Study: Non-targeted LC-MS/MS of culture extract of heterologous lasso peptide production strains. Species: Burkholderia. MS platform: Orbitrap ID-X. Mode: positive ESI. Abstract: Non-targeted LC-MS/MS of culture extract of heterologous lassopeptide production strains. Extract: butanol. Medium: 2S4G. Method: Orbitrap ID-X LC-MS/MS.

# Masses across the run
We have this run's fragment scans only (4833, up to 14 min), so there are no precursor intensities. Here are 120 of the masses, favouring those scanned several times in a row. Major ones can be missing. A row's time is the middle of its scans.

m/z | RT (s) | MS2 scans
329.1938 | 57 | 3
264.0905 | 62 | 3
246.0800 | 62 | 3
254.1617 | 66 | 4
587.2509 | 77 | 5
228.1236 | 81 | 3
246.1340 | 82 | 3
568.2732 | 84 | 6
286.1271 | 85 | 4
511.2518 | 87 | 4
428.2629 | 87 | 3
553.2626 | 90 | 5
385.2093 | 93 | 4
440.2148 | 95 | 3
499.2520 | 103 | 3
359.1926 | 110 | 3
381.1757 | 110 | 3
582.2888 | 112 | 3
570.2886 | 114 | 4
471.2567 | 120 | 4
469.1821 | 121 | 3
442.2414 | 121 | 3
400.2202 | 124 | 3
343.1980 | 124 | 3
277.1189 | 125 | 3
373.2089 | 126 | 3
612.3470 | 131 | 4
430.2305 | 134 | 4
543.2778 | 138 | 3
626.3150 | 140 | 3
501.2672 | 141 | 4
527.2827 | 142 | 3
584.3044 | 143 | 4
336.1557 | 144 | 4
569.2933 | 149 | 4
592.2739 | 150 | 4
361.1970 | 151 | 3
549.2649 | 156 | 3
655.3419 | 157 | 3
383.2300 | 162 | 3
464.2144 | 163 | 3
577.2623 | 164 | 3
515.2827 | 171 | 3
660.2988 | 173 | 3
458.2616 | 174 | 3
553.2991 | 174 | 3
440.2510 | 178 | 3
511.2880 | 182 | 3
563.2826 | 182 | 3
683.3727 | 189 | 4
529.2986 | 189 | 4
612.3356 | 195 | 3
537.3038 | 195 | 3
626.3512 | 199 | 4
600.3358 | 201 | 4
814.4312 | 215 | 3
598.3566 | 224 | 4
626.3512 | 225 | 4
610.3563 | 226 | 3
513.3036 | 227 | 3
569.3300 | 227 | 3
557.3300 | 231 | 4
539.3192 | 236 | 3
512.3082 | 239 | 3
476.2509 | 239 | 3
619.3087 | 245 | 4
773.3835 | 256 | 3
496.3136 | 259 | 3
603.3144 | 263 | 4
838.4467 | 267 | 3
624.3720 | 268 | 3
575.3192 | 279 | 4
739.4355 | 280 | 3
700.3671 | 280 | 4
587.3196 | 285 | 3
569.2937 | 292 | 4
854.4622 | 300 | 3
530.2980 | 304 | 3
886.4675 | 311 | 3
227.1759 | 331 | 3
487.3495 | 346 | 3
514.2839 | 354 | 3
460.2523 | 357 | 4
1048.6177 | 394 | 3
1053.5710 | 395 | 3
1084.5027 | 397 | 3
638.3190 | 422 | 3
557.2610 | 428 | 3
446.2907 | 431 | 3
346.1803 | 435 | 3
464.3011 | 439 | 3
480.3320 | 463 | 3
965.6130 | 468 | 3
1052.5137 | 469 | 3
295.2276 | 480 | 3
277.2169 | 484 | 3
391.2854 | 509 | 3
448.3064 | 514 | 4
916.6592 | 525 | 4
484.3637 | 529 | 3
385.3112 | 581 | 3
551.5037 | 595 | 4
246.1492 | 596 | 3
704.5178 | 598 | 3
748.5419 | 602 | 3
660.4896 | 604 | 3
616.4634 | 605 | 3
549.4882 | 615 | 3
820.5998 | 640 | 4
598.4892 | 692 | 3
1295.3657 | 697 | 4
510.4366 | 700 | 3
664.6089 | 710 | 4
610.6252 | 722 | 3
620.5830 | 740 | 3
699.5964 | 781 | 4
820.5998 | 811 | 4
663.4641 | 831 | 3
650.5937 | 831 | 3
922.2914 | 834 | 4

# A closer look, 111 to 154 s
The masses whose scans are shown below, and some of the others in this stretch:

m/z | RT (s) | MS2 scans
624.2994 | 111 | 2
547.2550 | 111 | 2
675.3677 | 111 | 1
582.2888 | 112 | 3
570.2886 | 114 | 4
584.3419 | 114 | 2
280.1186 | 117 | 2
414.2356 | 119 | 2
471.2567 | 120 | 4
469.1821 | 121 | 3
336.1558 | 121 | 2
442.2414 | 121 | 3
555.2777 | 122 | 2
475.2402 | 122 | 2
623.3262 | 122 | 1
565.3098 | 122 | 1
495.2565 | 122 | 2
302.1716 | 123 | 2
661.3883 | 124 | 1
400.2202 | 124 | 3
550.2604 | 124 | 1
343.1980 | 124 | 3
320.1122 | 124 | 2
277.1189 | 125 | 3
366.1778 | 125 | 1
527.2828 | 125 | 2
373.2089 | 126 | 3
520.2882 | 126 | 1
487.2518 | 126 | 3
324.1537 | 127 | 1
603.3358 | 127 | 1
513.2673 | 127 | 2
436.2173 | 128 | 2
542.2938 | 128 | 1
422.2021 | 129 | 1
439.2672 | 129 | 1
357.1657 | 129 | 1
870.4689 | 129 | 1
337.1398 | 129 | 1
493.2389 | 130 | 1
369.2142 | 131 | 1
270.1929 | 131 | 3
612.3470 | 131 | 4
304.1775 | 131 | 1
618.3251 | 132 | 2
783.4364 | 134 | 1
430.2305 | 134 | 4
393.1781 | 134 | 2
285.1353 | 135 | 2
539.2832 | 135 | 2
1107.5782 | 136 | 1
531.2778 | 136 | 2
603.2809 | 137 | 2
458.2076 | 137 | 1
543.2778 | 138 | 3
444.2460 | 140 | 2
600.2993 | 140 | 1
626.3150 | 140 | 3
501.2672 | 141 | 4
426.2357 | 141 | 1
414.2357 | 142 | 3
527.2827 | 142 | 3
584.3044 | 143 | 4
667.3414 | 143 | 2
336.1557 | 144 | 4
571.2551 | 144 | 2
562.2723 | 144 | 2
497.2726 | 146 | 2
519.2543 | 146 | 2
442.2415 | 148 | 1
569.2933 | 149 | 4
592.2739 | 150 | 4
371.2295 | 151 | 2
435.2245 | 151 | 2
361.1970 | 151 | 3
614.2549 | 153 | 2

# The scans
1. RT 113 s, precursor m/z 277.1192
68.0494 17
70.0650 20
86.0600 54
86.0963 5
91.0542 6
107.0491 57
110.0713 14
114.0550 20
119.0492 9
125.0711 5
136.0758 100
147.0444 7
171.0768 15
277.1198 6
Ion formula C14H17N2O4+; adduct and structure open.
Assigned peaks:
68.0494 = C4H6N+
70.0650 = C4H8N+
86.0600 = C4H8NO+
86.0963 = C5H12N+
91.0542 = C7H7+
107.0491 = C7H7O+
114.0550 = C5H8NO2+
119.0492 = C8H7O+
125.0711 = C6H9N2O+
136.0758 = C8H10NO+
147.0444 = C9H7O2+
171.0768 = C7H11N2O3+
277.1198 = C14H17N2O4+ (precursor)

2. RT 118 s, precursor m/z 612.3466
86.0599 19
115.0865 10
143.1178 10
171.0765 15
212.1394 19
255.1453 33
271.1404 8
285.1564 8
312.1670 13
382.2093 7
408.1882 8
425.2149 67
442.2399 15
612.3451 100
Low-mass fragments fit 171.0765 C7H11N2O3+, 143.1178 C7H15N2O+, 115.0865 C5H11N2O+, 86.0599 C4H8NO+.

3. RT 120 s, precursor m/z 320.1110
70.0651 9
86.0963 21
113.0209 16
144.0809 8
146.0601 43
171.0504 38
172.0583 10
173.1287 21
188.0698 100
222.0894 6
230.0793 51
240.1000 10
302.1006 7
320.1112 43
Tentatively O=C(O)C(Cc1ccccc1)NCC(=O)C(O)C(O)CO (C14H19NO6, [M+Na]+).
Chance of each structure for C14H19NO6 [M+Na]+:
O=C(O)C(Cc1ccccc1)NCC(=O)C(O)C(O)CO 0.68
O=C(O)C(Cc1ccccc1)NC1OC(CO)C(O)C1O 0.03
O=C(O)C(Cc1ccccc1)NCC1(O)OCC(O)C1O 0.03
other 0.26
Assigned peaks:
70.0651 = C4H8N+
86.0963 = C5H12N+
113.0209 = C3H6NaO3+
144.0809 = C10H10N+
146.0601 = C9H8NO+
172.0583 = C5H11NNaO4+
188.0698 = C11H10NO2+
230.0793 = C11H13NNaO3+ loss of C3H6O3
240.1000 = C13H15NNaO2+ loss of CH4O4
302.1006 = C14H17NNaO5+ loss of H2O
320.1112 = C14H19NNaO6+ (precursor)

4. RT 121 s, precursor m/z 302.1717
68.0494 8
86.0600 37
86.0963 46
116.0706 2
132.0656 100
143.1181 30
Ion C13H24N3O5+, likely [M+H]+ of C13H23N3O5; structure open.
Chance of each structure for C13H23N3O5 [M+H]+:
CC(C)CC(NC(=O)CN)C(=O)N1CC(O)CC1C(=O)O 0.27
CCC(C)C(NC(=O)CN)C(=O)N1CC(O)CC1C(=O)O (in silico) 0.06
other 0.67
Assigned peaks:
68.0494 = C4H6N+
86.0600 = C4H8NO+
86.0963 = C5H12N+
132.0656 = C5H10NO3+
143.1181 = C7H15N2O+

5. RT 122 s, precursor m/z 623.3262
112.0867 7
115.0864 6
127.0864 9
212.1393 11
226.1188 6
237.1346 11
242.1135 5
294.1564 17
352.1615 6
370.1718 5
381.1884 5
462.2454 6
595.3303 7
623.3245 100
Ion formula C26H43N10O8+; adduct and structure open.
Assigned peaks:
112.0867 = C5H10N3+
115.0864 = C5H11N2O+
127.0864 = C6H11N2O+
212.1393 = C10H18N3O2+
226.1188 = C10H16N3O3+
237.1346 = C11H17N4O2+
242.1135 = C10H16N3O4+
294.1564 = C13H20N5O3+
352.1615 = C15H22N5O5+
370.1718 = C15H24N5O6+
381.1884 = C16H25N6O5+
462.2454 = C21H32N7O5+
595.3303 = C25H43N10O7+ loss of CO
623.3245 = C26H43N10O8+ (precursor)

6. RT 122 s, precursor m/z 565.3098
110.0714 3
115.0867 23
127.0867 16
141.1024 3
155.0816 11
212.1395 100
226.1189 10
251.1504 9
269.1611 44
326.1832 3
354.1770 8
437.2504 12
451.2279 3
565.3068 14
Best ion formula, uncertain: C25H41N8O7+.
Assigned peaks:
115.0867 = C5H11N2O+
127.0867 = C6H11N2O+
155.0816 = C7H11N2O2+
212.1395 = C10H18N3O2+
226.1189 = C10H16N3O3+
251.1504 = C12H19N4O2+
269.1611 = C12H21N4O3+
354.1770 = C15H24N5O5+
437.2504 = C20H33N6O5+
565.3068 = C25H41N8O7+ (precursor)

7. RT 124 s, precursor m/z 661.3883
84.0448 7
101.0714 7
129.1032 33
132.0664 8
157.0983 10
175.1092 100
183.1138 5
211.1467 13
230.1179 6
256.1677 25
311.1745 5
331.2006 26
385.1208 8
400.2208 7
Best ion formula, uncertain: C28H53N8O10+. This ion alone may not settle the call.

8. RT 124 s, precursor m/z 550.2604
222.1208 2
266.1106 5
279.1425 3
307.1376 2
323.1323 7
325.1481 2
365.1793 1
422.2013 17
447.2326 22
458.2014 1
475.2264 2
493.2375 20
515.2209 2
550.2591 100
Ion C22H37N7NaO8+, likely [M+Na]+ of C22H37N7O8; structure open. This ion alone may not settle the call.
Assigned peaks:
222.1208 = C9H17N3NaO2+
447.2326 = C19H32N6NaO5+
475.2264 = C20H32N6NaO6+ loss of C2H5NO2
493.2375 = C20H34N6NaO7+ loss of C2H3NO
550.2591 = C22H37N7NaO8+ (precursor)

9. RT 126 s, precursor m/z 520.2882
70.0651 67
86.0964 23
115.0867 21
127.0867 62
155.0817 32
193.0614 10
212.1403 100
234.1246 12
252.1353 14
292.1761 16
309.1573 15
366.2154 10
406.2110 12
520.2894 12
Best ion formula, uncertain: C24H38N7O6+. This ion alone may not settle the call.
Assigned peaks:
70.0651 = C4H8N+
86.0964 = C5H12N+
115.0867 = C5H11N2O+
127.0867 = C6H11N2O+
155.0817 = C7H11N2O2+
193.0614 = C9H9N2O3+
212.1403 = C10H18N3O2+
234.1246 = C12H16N3O2+
252.1353 = C12H18N3O3+
520.2894 = C24H38N7O6+ (precursor)

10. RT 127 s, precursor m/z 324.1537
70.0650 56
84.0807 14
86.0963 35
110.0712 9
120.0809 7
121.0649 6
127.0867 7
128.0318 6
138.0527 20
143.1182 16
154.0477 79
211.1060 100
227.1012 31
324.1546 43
Appears at about the same time as scan 4, and together they fit one molecule, C13H23N3O5, as [M+H]+ there and [M+Na]+ here. The ion is then C13H23N3NaO5+.
Chance of each structure for C13H23N3O5 [M+Na]+:
CC(C)CC(NC(=O)CN)C(=O)N1CC(O)CC1C(=O)O 0.11
CCC(C)C(NC(=O)CN)C(=O)N1CC(O)CC1C(=O)O (in silico) 0.04
other 0.85
Assigned peaks:
70.0650 = C4H8N+
84.0807 = C5H10N+
86.0963 = C5H12N+
110.0712 = C5H8N3+
120.0809 = C8H10N+
121.0649 = C8H9O+
127.0867 = C6H11N2O+
128.0318 = C3H7NNaO3+
138.0527 = C5H9NNaO2+
143.1182 = C7H15N2O+
154.0477 = C5H9NNaO3+
211.1060 = C8H16N2NaO3+
227.1012 = C8H16N2NaO4+ loss of C5H7NO
324.1546 = C13H23N3NaO5+ (precursor)

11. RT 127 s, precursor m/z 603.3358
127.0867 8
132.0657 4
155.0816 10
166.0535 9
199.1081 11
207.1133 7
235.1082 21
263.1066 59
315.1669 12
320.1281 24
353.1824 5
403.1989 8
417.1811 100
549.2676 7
Ion C26H47N6O10+, likely [2M+H]+ of C13H23N3O5; structure open. Class: Carboxylic acids and derivatives. This ion alone may not settle the call.
Assigned peaks:
127.0867 = C6H11N2O+
132.0657 = C5H10NO3+
155.0816 = C7H11N2O2+
199.1081 = C9H15N2O3+
207.1133 = C11H15N2O2+
235.1082 = C12H15N2O3+
263.1066 = C18H15O2+
315.1669 = C13H23N4O5+
320.1281 = C20H18NO3+
353.1824 = C16H25N4O5+

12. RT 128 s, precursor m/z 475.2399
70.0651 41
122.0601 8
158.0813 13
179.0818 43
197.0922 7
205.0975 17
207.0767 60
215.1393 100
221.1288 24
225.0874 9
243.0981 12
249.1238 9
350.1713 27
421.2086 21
Best ion formula, uncertain: C20H35N4O9+. The call may need more than this one scan.
Assigned peaks:
70.0651 = C4H8N+
122.0601 = C7H8NO+
158.0813 = C7H12NO3+
179.0818 = C9H11N2O2+
197.0922 = C9H13N2O3+
205.0975 = C11H13N2O2+
207.0767 = C10H11N2O3+
215.1393 = C10H19N2O3+
221.1288 = C12H17N2O2+
225.0874 = C10H13N2O4+
243.0981 = C10H15N2O5+
249.1238 = C13H17N2O3+
350.1713 = C17H24N3O5+
421.2086 = C20H29N4O6+ loss of 3 H2O

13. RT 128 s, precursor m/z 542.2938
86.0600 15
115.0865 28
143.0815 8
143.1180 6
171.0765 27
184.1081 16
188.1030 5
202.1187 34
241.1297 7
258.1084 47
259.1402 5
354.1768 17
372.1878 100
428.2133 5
Low-mass fragments fit 171.0765 C7H11N2O3+, 143.1180 C7H15N2O+, 143.0815 C6H11N2O2+, 115.0865 C5H11N2O+, 86.0600 C4H8NO+.

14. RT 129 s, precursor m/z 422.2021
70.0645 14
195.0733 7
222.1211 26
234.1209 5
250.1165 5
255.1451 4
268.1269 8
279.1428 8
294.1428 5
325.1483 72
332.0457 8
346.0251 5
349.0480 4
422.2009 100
Ion C17H29N5NaO6+, likely [M+Na]+ of C17H29N5O6; structure open. This ion alone may not settle the call.
Assigned peaks:
70.0645 = C4H8N+
222.1211 = C9H17N3NaO2+
234.1209 = C10H17N3NaO2+
250.1165 = C10H17N3NaO3+
255.1451 = C11H19N4O3+
268.1269 = C10H19N3NaO4+
279.1428 = C11H20N4NaO3+
294.1428 = C12H21N3NaO4+
325.1483 = C12H22N4NaO5+ loss of C5H7NO
422.2009 = C17H29N5NaO6+ (precursor)

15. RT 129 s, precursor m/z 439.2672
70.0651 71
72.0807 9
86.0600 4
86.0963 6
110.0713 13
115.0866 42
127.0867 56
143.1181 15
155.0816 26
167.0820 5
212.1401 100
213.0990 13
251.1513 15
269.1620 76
Best ion formula, uncertain: C20H35N6O5+.
Assigned peaks:
70.0651 = C4H8N+
72.0807 = C4H10N+
86.0600 = C4H8NO+
86.0963 = C5H12N+
110.0713 = C5H8N3+
115.0866 = C5H11N2O+
127.0867 = C6H11N2O+
143.1181 = C7H15N2O+
155.0816 = C7H11N2O2+
167.0820 = C8H11N2O2+
212.1401 = C10H18N3O2+
213.0990 = C8H13N4O3+
251.1513 = C12H19N4O2+

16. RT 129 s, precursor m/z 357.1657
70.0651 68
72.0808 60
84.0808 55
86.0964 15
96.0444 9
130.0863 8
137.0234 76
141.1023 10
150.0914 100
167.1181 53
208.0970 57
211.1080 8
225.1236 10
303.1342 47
Mass differences fit 3 H2O to 303.1342. Formula candidates: C16H25N2O7+ 0.56. The first would be C16H24N2O7 as [M+H]+. If C16H25N2O7+: peaks explained: 303.1342 C16H19N2O4+, 225.1236 C11H17N2O3+, 211.1080 C10H15N2O3+, 208.0970 C11H14NO3+, 167.1181 C9H15N2O+, 150.0914 C9H12NO+, 141.1023 C7H13N2O+, 137.0234 C7H5O3+, 130.0863 C6H12NO2+, 96.0444 C5H6NO+, 86.0964 C5H12N+, 84.0808 C5H10N+, 72.0808 C4H10N+, 70.0651 C4H8N+.

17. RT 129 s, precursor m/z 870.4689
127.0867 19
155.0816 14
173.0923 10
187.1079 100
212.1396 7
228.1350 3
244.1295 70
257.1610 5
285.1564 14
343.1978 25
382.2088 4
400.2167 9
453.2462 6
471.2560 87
Low-mass fragments fit 173.0923 C7H13N2O3+, 155.0816 C7H11N2O2+, 127.0867 C6H11N2O+.

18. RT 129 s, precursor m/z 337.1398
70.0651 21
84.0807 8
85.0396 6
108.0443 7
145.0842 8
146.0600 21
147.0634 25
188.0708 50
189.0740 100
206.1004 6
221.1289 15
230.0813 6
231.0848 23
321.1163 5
Ion formula C16H21N2O6+; adduct and structure open. A better scan would help confirm this.

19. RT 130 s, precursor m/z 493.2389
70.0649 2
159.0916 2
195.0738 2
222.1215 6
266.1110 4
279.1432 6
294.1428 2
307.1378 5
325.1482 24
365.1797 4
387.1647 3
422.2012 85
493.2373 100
Best ion formula, uncertain: C20H34N6NaO7+.
Assigned peaks:
222.1215 = C9H17N3NaO2+
266.1110 = C10H17N3NaO4+
307.1378 = C12H20N4NaO4+
365.1797 = C15H26N4NaO5+
422.2012 = C17H29N5NaO6+ loss of C3H5NO
493.2373 = C20H34N6NaO7+ (precursor)

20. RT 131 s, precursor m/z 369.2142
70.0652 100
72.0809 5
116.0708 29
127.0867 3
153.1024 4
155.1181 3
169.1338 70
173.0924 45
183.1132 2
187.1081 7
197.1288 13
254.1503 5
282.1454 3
[M+H]+ of C17H28N4O5; probably Pro-Val-Gly-Pro, CC(C)C(NC(=O)C1CCCN1)C(=O)NCC(=O)N1CCCC1C(=O)O or a near isomer.
Assigned peaks:
70.0652 = C4H8N+
72.0809 = C4H10N+
116.0708 = C5H10NO2+
169.1338 = C9H17N2O+
173.0924 = C7H13N2O3+
187.1081 = C8H15N2O3+
197.1288 = C10H17N2O2+
254.1503 = C12H20N3O3+

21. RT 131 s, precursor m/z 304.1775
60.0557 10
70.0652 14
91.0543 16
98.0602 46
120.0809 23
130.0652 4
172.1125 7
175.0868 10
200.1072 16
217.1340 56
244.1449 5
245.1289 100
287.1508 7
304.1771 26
[M+H]+ of C15H21N5O2; probably N=C(N)NCCCC1NC(=O)C(Cc2ccccc2)NC1=O or a near isomer. Class: Carboxylic acids and derivatives.
Assigned peaks:
70.0652 = C4H8N+
91.0543 = C7H7+
98.0602 = C5H8NO+
120.0809 = C8H10N+
130.0652 = C9H8N+
172.1125 = C12H14N+
175.0868 = C10H11N2O+
200.1072 = C13H14NO+
217.1340 = C13H17N2O+ loss of C2H5N3O
244.1449 = C14H18N3O+ loss of CH4N2O
245.1289 = C14H17N2O2+ loss of CH5N3
287.1508 = C15H19N4O2+ loss of NH3
304.1771 = C15H22N5O2+ (precursor)

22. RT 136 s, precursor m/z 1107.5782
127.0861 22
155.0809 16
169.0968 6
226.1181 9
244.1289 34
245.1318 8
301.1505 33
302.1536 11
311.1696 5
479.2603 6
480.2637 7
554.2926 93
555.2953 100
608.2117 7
Best ion formula, uncertain: C48H79N14O16+. This ion alone may not settle the call. Some main peaks are unassigned, so the spectrum may be mixed.

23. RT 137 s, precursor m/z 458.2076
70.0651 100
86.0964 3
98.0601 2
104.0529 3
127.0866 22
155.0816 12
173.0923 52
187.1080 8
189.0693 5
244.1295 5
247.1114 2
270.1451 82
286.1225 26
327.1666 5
Best ion formula, uncertain: C19H32N5O6S+.
Assigned peaks:
70.0651 = C4H8N+
127.0866 = C6H11N2O+
155.0816 = C7H11N2O2+
173.0923 = C7H13N2O3+
187.1080 = C8H15N2O3+
244.1295 = C10H18N3O4+
270.1451 = C12H20N3O4+
286.1225 = C12H20N3O3S+
327.1666 = C14H23N4O5+

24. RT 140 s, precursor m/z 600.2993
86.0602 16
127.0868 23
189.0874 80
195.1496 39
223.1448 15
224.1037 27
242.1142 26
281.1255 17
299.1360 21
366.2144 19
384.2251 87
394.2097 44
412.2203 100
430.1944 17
Ion C25H42N7O10+, likely [M+H]+ of C25H41N7O10; structure open. A better scan would help confirm this.
Assigned peaks:
86.0602 = C4H8NO+
127.0868 = C6H11N2O+
189.0874 = C7H13N2O4+
195.1496 = C11H19N2O+
223.1448 = C12H19N2O2+
224.1037 = C10H14N3O3+
281.1255 = C12H17N4O4+
299.1360 = C12H19N4O5+
366.2144 = C17H28N5O4+
384.2251 = C17H30N5O5+
394.2097 = C18H28N5O5+
412.2203 = C18H30N5O6+
430.1944 = C17H28N5O8+

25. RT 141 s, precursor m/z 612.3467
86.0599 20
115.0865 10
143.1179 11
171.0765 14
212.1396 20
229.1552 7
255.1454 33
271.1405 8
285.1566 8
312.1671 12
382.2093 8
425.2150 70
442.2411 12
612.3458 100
Low-mass fragments fit 171.0765 C7H11N2O3+, 143.1179 C7H15N2O+, 115.0865 C5H11N2O+, 86.0599 C4H8NO+.

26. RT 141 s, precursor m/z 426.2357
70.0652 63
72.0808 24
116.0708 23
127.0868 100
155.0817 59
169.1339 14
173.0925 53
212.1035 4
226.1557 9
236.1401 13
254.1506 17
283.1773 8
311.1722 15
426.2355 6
[M+H]+ of C19H31N5O6; probably CC(C)C(NC(=O)C1CCCN1C(=O)CN)C(=O)NCC(=O)N1CCCC1C(=O)O or a near isomer.
Assigned peaks:
70.0652 = C4H8N+
72.0808 = C4H10N+
116.0708 = C5H10NO2+
127.0868 = C6H11N2O+
155.0817 = C7H11N2O2+
169.1339 = C9H17N2O+
173.0925 = C7H13N2O3+
212.1035 = C9H14N3O3+
226.1557 = C11H20N3O2+
236.1401 = C12H18N3O2+
254.1506 = C12H20N3O3+
283.1773 = C13H23N4O3+
311.1722 = C14H23N4O4+
426.2355 = C19H32N5O6+ (precursor)

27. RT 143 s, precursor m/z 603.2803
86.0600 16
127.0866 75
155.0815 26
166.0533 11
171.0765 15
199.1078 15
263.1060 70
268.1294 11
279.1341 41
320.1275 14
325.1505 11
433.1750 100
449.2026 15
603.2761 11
Best ion formula, uncertain: C25H43N6O9S+. A better scan would help confirm this.
Assigned peaks:
86.0600 = C4H8NO+
127.0866 = C6H11N2O+
155.0815 = C7H11N2O2+
166.0533 = C5H12NO3S+
171.0765 = C7H11N2O3+
199.1078 = C9H15N2O3+
268.1294 = C12H18N3O4+
279.1341 = C14H19N2O4+
433.1750 = C17H29N4O7S+
603.2761 = C25H43N6O9S+ (precursor)

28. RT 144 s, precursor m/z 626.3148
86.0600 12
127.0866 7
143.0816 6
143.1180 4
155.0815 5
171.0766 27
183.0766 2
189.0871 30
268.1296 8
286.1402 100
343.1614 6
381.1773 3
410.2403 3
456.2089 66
Best ion formula, uncertain: C27H44N7O10+.
Assigned peaks:
86.0600 = C4H8NO+
127.0866 = C6H11N2O+
143.0816 = C6H11N2O2+
155.0815 = C7H11N2O2+
171.0766 = C7H11N2O3+
189.0871 = C7H13N2O4+
456.2089 = C19H30N5O8+

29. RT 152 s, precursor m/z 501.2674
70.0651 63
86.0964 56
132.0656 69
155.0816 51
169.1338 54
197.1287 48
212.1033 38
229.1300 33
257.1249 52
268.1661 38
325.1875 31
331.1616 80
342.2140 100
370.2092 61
Ion C21H37N6O8+, likely [M+H]+ of C21H36N6O8; structure open.
Assigned peaks:
70.0651 = C4H8N+
86.0964 = C5H12N+
132.0656 = C5H10NO3+
155.0816 = C7H11N2O2+
169.1338 = C9H17N2O+
197.1287 = C10H17N2O2+
212.1033 = C9H14N3O3+
229.1300 = C9H17N4O3+
257.1249 = C10H17N4O4+
268.1661 = C13H22N3O3+
325.1875 = C15H25N4O4+
331.1616 = C13H23N4O6+
342.2140 = C15H28N5O4+
370.2092 = C16H28N5O5+

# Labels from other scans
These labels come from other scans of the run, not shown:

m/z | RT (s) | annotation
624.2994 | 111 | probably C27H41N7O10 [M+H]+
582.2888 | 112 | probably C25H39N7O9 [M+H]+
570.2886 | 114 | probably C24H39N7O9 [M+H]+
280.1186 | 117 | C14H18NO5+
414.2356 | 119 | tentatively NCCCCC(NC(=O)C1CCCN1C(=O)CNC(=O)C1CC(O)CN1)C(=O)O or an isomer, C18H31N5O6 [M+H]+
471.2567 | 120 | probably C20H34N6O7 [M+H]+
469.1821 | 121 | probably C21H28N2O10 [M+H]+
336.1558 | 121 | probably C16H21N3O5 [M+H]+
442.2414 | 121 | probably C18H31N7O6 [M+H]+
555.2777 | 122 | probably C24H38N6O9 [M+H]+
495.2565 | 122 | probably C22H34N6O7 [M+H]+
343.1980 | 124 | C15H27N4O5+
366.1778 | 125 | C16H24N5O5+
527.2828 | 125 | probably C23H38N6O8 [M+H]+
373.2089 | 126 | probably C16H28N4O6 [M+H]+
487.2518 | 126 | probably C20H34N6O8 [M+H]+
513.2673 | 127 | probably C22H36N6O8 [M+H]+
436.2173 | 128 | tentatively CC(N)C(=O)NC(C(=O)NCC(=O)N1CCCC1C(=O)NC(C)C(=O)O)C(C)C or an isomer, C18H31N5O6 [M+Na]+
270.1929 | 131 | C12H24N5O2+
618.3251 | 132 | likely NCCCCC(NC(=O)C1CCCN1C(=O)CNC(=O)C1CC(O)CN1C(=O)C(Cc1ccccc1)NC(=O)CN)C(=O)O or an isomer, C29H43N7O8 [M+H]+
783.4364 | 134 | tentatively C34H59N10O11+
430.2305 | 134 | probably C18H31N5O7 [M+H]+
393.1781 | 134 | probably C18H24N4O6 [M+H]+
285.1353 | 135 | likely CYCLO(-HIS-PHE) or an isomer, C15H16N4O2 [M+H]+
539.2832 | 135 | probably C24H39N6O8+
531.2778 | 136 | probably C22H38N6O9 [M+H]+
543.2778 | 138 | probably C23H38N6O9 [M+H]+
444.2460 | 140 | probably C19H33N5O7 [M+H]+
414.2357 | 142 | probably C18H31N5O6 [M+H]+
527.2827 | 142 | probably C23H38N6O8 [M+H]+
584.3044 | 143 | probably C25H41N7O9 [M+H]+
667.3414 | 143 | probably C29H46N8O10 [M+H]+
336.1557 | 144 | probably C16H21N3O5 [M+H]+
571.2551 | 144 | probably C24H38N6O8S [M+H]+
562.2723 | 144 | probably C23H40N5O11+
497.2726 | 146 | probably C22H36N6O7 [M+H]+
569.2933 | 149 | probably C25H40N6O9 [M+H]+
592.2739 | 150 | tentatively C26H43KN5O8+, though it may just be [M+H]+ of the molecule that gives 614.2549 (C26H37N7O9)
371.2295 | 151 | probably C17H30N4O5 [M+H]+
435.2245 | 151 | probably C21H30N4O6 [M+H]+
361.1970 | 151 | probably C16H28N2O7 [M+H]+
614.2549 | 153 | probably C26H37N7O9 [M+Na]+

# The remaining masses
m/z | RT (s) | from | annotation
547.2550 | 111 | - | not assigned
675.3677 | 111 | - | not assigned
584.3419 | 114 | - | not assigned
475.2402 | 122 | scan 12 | tentatively C20H35N4O9+
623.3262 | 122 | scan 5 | C26H43N10O8+
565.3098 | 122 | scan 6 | tentatively C25H41N8O7+
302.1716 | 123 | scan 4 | probably C13H23N3O5 [M+H]+
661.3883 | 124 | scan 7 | tentatively C28H53N8O10+
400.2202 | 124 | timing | probably [M+H]+ of the molecule that gives 422.2021 (C17H29N5O6)
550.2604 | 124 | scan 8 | probably C22H37N7O8 [M+Na]+
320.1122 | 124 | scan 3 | tentatively O=C(O)C(Cc1ccccc1)NCC(=O)C(O)C(O)CO, C14H19NO6 [M+Na]+
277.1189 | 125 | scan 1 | C14H17N2O4+
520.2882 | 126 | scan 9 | tentatively C24H38N7O6+
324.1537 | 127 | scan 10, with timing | probably [M+Na]+ of the molecule that gives 302.1716 (C13H23N3O5)
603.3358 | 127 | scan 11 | probably C13H23N3O5 [2M+H]+
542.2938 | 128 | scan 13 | not assigned
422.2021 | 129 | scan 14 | probably C17H29N5O6 [M+Na]+
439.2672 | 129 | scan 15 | tentatively C20H35N6O5+
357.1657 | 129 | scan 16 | not assigned
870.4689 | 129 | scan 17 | not assigned
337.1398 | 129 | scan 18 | probably C16H21N2O6+
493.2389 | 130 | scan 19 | tentatively C20H34N6NaO7+
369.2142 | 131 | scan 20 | likely Pro-Val-Gly-Pro or an isomer, C17H28N4O5 [M+H]+
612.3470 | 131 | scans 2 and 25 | not assigned
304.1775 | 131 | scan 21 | likely N=C(N)NCCCC1NC(=O)C(Cc2ccccc2)NC1=O or an isomer, C15H21N5O2 [M+H]+
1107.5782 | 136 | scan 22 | tentatively C48H79N14O16+ (the spectrum may be mixed)
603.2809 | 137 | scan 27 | tentatively C25H43N6O9S+
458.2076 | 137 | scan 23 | tentatively C19H32N5O6S+
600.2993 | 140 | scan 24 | probably C25H41N7O10 [M+H]+
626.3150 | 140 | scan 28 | tentatively C27H44N7O10+
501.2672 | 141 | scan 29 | probably C21H36N6O8 [M+H]+
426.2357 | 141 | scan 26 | likely CC(C)C(NC(=O)C1CCCN1C(=O)CN)C(=O)NCC(=O)N1CCCC1C(=O)O or an isomer, C19H31N5O6 [M+H]+
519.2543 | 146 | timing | probably [M+Na]+ of the molecule that gives 497.2726 (C22H36N6O7)
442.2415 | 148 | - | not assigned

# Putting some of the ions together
- At 123 s, 2 masses probably come from one molecule, C13H23N3O5: 302.1716 [M+H]+ and 324.1537 [M+Na]+.
- At 129 s, 2 masses probably come from one molecule, C17H29N5O6: 422.2021 [M+Na]+ and 400.2202 [M+H]+.
- At 146 s, 2 masses probably come from one molecule, C22H36N6O7: 497.2726 [M+H]+ and 519.2543 [M+Na]+.